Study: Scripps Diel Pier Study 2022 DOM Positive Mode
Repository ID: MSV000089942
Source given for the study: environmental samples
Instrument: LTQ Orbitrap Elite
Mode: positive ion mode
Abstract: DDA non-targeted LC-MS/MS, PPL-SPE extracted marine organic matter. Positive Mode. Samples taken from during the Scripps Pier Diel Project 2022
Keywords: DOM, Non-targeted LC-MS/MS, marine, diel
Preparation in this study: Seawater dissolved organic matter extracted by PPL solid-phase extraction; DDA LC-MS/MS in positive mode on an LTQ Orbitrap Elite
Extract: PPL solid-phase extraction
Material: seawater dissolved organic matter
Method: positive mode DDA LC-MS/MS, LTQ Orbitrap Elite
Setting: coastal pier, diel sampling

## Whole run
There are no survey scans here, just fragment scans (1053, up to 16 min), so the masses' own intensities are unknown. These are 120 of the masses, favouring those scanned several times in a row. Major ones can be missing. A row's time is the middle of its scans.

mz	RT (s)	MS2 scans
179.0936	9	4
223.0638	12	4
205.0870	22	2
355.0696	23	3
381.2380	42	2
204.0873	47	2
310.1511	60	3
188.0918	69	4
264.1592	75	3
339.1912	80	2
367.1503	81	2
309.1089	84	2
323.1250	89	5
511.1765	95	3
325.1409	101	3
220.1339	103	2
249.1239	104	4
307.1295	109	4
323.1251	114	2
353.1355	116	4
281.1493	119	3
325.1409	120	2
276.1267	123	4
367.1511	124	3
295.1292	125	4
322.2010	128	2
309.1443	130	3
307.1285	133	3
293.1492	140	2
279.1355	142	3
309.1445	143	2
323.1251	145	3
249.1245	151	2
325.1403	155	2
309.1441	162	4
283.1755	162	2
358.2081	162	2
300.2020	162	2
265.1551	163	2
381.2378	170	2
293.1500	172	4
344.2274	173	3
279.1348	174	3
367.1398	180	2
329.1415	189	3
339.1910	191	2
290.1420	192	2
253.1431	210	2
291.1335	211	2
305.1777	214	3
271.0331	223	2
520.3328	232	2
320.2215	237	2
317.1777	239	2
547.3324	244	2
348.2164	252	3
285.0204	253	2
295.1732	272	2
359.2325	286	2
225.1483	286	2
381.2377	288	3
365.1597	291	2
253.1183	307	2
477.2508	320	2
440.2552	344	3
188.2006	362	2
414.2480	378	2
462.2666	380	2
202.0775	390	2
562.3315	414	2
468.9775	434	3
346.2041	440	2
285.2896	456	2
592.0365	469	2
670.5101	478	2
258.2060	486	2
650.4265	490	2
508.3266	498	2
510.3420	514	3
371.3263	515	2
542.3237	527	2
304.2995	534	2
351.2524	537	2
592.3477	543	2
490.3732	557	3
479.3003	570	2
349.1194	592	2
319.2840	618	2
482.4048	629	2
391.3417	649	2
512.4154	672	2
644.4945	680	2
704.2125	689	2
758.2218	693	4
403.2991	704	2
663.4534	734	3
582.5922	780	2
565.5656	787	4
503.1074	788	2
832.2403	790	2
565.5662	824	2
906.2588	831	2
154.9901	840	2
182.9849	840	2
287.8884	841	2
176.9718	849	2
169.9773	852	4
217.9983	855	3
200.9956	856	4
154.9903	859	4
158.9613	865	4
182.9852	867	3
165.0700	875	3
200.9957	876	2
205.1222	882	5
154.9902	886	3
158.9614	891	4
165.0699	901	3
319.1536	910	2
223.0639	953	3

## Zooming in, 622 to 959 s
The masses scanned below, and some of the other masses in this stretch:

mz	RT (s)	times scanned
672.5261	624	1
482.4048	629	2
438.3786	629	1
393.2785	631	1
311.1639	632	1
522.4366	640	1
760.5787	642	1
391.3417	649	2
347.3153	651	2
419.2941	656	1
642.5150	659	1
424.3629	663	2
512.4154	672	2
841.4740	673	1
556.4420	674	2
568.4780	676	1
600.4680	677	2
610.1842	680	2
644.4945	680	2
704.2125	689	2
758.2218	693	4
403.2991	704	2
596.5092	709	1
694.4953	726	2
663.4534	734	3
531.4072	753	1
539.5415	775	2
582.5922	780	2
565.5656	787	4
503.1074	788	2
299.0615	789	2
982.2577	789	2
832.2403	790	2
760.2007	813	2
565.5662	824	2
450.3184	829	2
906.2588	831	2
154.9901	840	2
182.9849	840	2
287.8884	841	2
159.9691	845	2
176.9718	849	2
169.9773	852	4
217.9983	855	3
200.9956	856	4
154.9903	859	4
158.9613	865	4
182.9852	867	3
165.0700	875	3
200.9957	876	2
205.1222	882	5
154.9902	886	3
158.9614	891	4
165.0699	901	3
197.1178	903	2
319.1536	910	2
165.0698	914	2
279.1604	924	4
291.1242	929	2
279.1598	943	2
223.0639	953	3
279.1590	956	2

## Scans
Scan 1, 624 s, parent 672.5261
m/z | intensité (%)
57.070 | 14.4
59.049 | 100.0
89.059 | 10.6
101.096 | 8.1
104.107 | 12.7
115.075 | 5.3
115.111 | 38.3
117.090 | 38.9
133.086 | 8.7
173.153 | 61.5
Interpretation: C34H74NO11+; most likely C34H70O11 as [M+NH4]+. No structure assigned. Likely class: Organooxygen compounds.
Annotated peaks: 57.070 C4H9+ | 59.049 C3H7O+ | 89.059 C4H9O2+ | 101.096 C6H13O+ | 115.075 C6H11O2+ | 115.111 C7H15O+ | 117.090 C6H13O2+ | 133.086 C6H13O3+ | 173.153 C10H21O2+
Candidates for C34H70O11 [M+NH4]+, with the chance of each: CCCCOC(C)COC(C)COC(C)COC(C)COC(C)COC(C)COC(C)COC(C)COC(C)COC(C)CO: 0.20 | CCCCOCC(C)OCC(C)OCC(C)OCC(C)OCC(C)OCC(C)OCC(C)OCC(C)OCC(C)OCC(C)O (in silico): 0.18 | none of these: 0.62

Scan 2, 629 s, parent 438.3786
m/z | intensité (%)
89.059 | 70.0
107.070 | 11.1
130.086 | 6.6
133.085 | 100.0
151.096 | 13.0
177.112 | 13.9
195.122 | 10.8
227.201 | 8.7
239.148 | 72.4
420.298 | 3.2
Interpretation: C23H52NO6+; most likely C23H48O6 as [M+NH4]+. No structure assigned. Likely class: Organooxygen compounds.
Annotated peaks: 107.070 C4H11O3+ | 151.096 C6H15O4+ | 195.122 C8H19O5+ | 227.201 C14H27O2+ | 239.148 C10H23O6+
Candidates for C23H48O6 [M+NH4]+, with the chance of each: 2-[2-[2-[2-(2-tridecoxyethoxy)ethoxy]ethoxy]ethoxy]ethanol, CCCCCCCCCCCCCOCCOCCOCCOCCOCCO: 0.22 | CCCCCCCCCCCC(C)OCCOCCOCCOCCOCCO (in silico): 0.05 | none of these: 0.73

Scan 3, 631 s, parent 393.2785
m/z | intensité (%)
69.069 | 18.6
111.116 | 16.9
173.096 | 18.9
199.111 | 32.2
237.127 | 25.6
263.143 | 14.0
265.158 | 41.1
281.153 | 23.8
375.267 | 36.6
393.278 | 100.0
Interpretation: Ion formula C27H37O2+; adduct and structure open.
Annotated peaks: 69.069 C5H9+ | 111.116 C8H15+ | 173.096 C12H13O+ | 199.111 C14H15O+ | 237.127 C17H17O+ | 263.143 C19H19O+ | 265.158 C19H21O+ | 281.153 C19H21O2+ | 375.267 C27H35O+ (loss of H2O) | 393.278 C27H37O2+ precursor

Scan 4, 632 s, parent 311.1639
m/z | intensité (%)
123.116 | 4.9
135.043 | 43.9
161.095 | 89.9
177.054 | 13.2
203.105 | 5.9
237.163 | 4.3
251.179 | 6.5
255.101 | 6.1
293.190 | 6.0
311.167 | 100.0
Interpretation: C20H22O3, [M+H]+: Avobenzone or an isomer (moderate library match). O(C)c1ccc(C(=O)CC(=O)c2ccc(C(C)(C)C)cc2)cc1.
Annotated peaks: 123.116 C9H15+ | 135.043 C8H7O2+ | 161.095 C11H13O+ | 177.054 C10H9O3+ | 203.105 C13H15O2+ | 255.101 C16H15O3+ (loss of C4H8)

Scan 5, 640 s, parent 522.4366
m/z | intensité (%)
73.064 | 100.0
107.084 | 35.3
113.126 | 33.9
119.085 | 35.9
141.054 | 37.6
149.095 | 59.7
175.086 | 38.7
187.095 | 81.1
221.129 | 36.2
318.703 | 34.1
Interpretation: Ion formula probably C28H60NO7+. Another ion of the same compound would help confirm this.
Annotated peaks: 73.064 C4H9O+ | 107.084 C8H11+ | 119.085 C9H11+ | 141.054 C7H9O3+ | 149.095 C10H13O+ | 187.095 C9H15O4+

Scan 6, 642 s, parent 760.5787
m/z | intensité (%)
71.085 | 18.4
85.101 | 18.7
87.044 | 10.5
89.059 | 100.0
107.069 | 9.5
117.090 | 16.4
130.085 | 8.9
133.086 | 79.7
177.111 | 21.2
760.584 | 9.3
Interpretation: C38H82NO13+; most likely C38H78O13 as [M+NH4]+. No structure assigned. Likely class: Organooxygen compounds.
Annotated peaks: 71.085 C5H11+ | 85.101 C6H13+ | 87.044 C4H7O2+ | 89.059 C4H9O2+ | 107.069 C4H11O3+ | 117.090 C6H13O2+ | 133.086 C6H13O3+ | 177.111 C8H17O4+

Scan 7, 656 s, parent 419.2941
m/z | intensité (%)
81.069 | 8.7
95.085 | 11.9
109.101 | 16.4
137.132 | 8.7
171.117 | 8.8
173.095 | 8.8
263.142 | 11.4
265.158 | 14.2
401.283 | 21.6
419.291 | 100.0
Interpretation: Level 4: C29H39O2+.
Annotated peaks: 81.069 C6H9+ | 95.085 C7H11+ | 109.101 C8H13+ | 137.132 C10H17+ | 171.117 C13H15+ | 173.095 C12H13O+ | 263.142 C19H19O+ | 265.158 C19H21O+ | 401.283 C29H37O+ (loss of H2O) | 419.291 C29H39O2+ precursor

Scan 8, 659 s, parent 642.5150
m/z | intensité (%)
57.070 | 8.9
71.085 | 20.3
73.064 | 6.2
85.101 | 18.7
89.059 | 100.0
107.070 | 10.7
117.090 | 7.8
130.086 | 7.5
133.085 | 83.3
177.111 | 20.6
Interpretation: Ion formula C33H72NO10+; adduct and structure open.
Annotated peaks: 57.070 C4H9+ | 71.085 C5H11+ | 73.064 C4H9O+ | 85.101 C6H13+ | 89.059 C4H9O2+ | 107.070 C4H11O3+ | 117.090 C6H13O2+ | 133.085 C6H13O3+ | 177.111 C8H17O4+

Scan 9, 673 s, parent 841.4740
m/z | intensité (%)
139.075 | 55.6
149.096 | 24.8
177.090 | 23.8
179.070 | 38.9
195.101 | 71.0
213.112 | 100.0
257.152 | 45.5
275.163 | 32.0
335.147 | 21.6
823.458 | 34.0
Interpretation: Small ions: 139.075 C8H11O2+. No confident formula. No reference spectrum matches.

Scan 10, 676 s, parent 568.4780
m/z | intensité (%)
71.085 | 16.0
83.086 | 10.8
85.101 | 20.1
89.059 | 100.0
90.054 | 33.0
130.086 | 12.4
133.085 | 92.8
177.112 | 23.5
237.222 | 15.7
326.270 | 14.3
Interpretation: Ion formula C30H66NO8+; adduct and structure open.
Annotated peaks: 71.085 C5H11+ | 83.086 C6H11+ | 85.101 C6H13+

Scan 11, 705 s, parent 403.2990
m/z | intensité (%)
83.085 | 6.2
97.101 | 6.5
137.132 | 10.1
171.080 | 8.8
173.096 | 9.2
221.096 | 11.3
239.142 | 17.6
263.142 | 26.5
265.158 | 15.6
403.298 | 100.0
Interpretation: Formula only (level 4): ion C29H39O+; adduct uncertain.
Annotated peaks: 83.085 C6H11+ | 97.101 C7H13+ | 137.132 C10H17+ | 171.080 C12H11O+ | 173.096 C12H13O+ | 221.096 C16H13O+ | 239.142 C17H19O+ | 263.142 C19H19O+ | 265.158 C19H21O+ | 403.298 C29H39O+ precursor

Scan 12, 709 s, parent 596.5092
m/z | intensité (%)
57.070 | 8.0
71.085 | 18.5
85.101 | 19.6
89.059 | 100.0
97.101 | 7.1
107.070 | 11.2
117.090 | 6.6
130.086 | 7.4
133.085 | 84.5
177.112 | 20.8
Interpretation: C32H70NO8+; most likely C32H66O8 as [M+NH4]+. No structure assigned. Likely class: Organooxygen compounds.
Annotated peaks: 57.070 C4H9+ | 71.085 C5H11+ | 85.101 C6H13+ | 97.101 C7H13+ | 107.070 C4H11O3+ | 117.090 C6H13O2+
Candidates for C32H66O8 [M+NH4]+, with the chance of each: CCCCCCCCCCCCCCCCCCOCCOCCOCCOCCOCCOCCOCCO: 0.51 | none of these: 0.49

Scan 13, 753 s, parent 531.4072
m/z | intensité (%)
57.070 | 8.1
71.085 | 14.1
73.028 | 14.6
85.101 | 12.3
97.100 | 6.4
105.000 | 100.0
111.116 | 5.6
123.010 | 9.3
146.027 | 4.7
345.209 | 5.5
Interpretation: [M+H]+ of C30H58O5S; probably CCCCCCCCCCCCOC(=O)CCSCCC(=O)OCCCCCCC(O)CCCCC or a near isomer.
Annotated peaks: 57.070 C4H9+ | 71.085 C5H11+ | 73.028 C3H5O2+ | 85.101 C6H13+ | 97.100 C7H13+ | 105.000 C3H5O2S+ | 111.116 C8H15+ | 123.010 C3H7O3S+

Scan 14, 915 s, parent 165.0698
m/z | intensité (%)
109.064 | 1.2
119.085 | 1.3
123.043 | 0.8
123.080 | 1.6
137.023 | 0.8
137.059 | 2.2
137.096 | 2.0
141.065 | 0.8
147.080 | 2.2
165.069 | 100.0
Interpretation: No confident formula. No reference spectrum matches.

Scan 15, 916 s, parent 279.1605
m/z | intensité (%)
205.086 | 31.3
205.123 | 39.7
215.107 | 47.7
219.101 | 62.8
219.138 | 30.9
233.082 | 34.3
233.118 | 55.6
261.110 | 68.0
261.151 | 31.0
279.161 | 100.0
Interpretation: Losses from the precursor: C2H6O to 233.118, C2H4O2 to 219.138. No confident formula. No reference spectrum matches.

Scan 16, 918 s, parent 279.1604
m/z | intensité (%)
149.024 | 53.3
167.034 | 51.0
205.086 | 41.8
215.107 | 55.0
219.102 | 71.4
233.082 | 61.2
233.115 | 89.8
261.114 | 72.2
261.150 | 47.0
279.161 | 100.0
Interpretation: Losses from the precursor: H2O to 261.150. No confident formula. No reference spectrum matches.

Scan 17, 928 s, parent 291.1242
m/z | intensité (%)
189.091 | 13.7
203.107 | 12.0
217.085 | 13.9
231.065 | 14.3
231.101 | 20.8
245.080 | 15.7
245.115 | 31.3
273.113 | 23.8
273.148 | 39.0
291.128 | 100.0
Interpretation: Losses from the precursor: H2O to 273.113, C2H4O2 to 231.101. No confident formula. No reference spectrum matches.

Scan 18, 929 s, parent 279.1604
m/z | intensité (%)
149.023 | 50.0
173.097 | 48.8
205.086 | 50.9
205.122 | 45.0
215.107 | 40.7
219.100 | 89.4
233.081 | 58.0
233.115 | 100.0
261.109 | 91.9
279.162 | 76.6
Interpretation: No confident formula. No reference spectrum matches.

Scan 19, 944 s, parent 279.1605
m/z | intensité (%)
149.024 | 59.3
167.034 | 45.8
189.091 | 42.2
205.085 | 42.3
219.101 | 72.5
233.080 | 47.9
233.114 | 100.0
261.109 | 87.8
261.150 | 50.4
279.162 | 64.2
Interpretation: Likely calcium adduct ion: CaC13H28O2Na+.

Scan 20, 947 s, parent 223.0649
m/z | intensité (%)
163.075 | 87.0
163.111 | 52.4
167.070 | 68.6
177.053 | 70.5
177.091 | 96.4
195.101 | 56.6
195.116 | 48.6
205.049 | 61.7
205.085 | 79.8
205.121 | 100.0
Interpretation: Likely calcium adduct ion: CaC10H15O3+.

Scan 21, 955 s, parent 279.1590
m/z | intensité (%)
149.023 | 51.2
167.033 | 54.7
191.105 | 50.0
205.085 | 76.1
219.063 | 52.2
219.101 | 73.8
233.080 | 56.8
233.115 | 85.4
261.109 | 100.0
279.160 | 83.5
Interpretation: C16H23O4+; most likely C16H22O4 as [M+H]+. No structure assigned.
Annotated peaks: 149.023 C8H5O3+ | 167.033 C8H7O4+ | 191.105 C12H15O2+ (loss of C4H8O2) | 205.085 C12H13O3+ (loss of C4H10O) | 219.101 C13H15O3+ (loss of C3H8O) | 279.160 C16H23O4+ precursor
Candidates for C16H22O4 [M+H]+, with the chance of each: Dibutyl phthalate, CCCCOC(=O)c1ccccc1C(=O)OCCCC: 0.16 | Pestaloficiol H, CC(C)=CC=C1C2=C(CC(O)C1O)C(=O)CC(C)(C)O2: 0.03 | none of these: 0.81

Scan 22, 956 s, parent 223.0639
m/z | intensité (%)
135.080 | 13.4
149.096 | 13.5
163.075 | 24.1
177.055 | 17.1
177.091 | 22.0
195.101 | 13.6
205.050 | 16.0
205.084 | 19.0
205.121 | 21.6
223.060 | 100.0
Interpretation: Likely calcium adduct ion: CaC10H15O3+.

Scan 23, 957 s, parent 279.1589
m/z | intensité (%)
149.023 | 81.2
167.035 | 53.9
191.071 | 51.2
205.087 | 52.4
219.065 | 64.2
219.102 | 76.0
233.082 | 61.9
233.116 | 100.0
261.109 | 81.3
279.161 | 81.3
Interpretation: C16H23O4+; most likely C16H22O4 as [M+H]+. No structure assigned.

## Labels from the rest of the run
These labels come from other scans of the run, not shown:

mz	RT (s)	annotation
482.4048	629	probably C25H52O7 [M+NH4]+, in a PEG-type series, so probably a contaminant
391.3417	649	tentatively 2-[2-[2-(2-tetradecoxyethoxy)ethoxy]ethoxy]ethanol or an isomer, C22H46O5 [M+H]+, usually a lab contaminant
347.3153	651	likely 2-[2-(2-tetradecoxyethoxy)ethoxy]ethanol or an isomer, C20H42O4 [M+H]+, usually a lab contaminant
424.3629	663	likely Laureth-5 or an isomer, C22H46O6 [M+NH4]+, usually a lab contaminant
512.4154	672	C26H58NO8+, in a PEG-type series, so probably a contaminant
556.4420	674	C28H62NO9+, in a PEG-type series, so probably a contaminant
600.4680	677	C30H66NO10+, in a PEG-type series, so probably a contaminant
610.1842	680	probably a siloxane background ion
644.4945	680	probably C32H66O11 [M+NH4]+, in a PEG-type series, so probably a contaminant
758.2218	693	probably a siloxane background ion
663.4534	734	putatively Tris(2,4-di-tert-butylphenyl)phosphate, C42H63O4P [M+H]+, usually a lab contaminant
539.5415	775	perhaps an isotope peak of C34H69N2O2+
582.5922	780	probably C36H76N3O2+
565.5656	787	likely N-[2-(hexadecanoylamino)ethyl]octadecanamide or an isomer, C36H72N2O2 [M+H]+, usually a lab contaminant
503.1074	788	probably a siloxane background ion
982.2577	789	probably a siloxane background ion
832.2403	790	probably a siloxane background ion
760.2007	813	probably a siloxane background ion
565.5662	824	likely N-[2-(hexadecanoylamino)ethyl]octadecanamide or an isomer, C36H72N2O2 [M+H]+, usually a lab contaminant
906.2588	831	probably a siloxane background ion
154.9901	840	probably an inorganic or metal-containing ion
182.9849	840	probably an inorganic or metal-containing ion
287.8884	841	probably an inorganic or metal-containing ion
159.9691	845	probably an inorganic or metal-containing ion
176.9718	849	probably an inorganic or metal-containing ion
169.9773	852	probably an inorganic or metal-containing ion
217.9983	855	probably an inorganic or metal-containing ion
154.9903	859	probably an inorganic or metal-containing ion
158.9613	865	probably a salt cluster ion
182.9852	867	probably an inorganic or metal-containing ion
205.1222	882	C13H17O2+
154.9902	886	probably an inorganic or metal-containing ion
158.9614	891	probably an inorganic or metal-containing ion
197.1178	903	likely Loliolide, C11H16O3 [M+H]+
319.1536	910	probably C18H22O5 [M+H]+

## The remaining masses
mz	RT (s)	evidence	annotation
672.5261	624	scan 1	probably C34H70O11 [M+NH4]+
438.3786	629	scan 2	probably C23H48O6 [M+NH4]+, in a PEG-type series, so probably a contaminant
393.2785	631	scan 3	C27H37O2+
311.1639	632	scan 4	tentatively Avobenzone or an isomer, C20H22O3 [M+H]+
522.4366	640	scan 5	tentatively C28H60NO7+
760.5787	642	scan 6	probably C38H78O13 [M+NH4]+
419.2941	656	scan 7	C29H39O2+
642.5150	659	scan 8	C33H72NO10+, in a PEG-type series, so probably a contaminant
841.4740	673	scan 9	not assigned
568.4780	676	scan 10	C30H66NO8+
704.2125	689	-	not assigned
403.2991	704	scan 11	C29H39O+
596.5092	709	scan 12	probably C32H66O8 [M+NH4]+
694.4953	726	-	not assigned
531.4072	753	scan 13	likely CCCCCCCCCCCCOC(=O)CCSCCC(=O)OCCCCCCC(O)CCCCC or an isomer, C30H58O5S [M+H]+, usually a lab contaminant
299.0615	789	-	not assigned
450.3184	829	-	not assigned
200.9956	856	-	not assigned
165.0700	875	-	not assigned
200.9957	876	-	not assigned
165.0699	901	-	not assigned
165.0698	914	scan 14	not assigned
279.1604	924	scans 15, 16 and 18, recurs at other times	not assigned (perhaps background, or a peak's tail)
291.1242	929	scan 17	not assigned
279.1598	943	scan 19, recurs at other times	probably a calcium adduct ion (perhaps background, or a peak's tail)
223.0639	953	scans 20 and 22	probably a calcium adduct ion
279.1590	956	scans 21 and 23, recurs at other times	probably C16H22O4 [M+H]+ (perhaps background, or a peak's tail)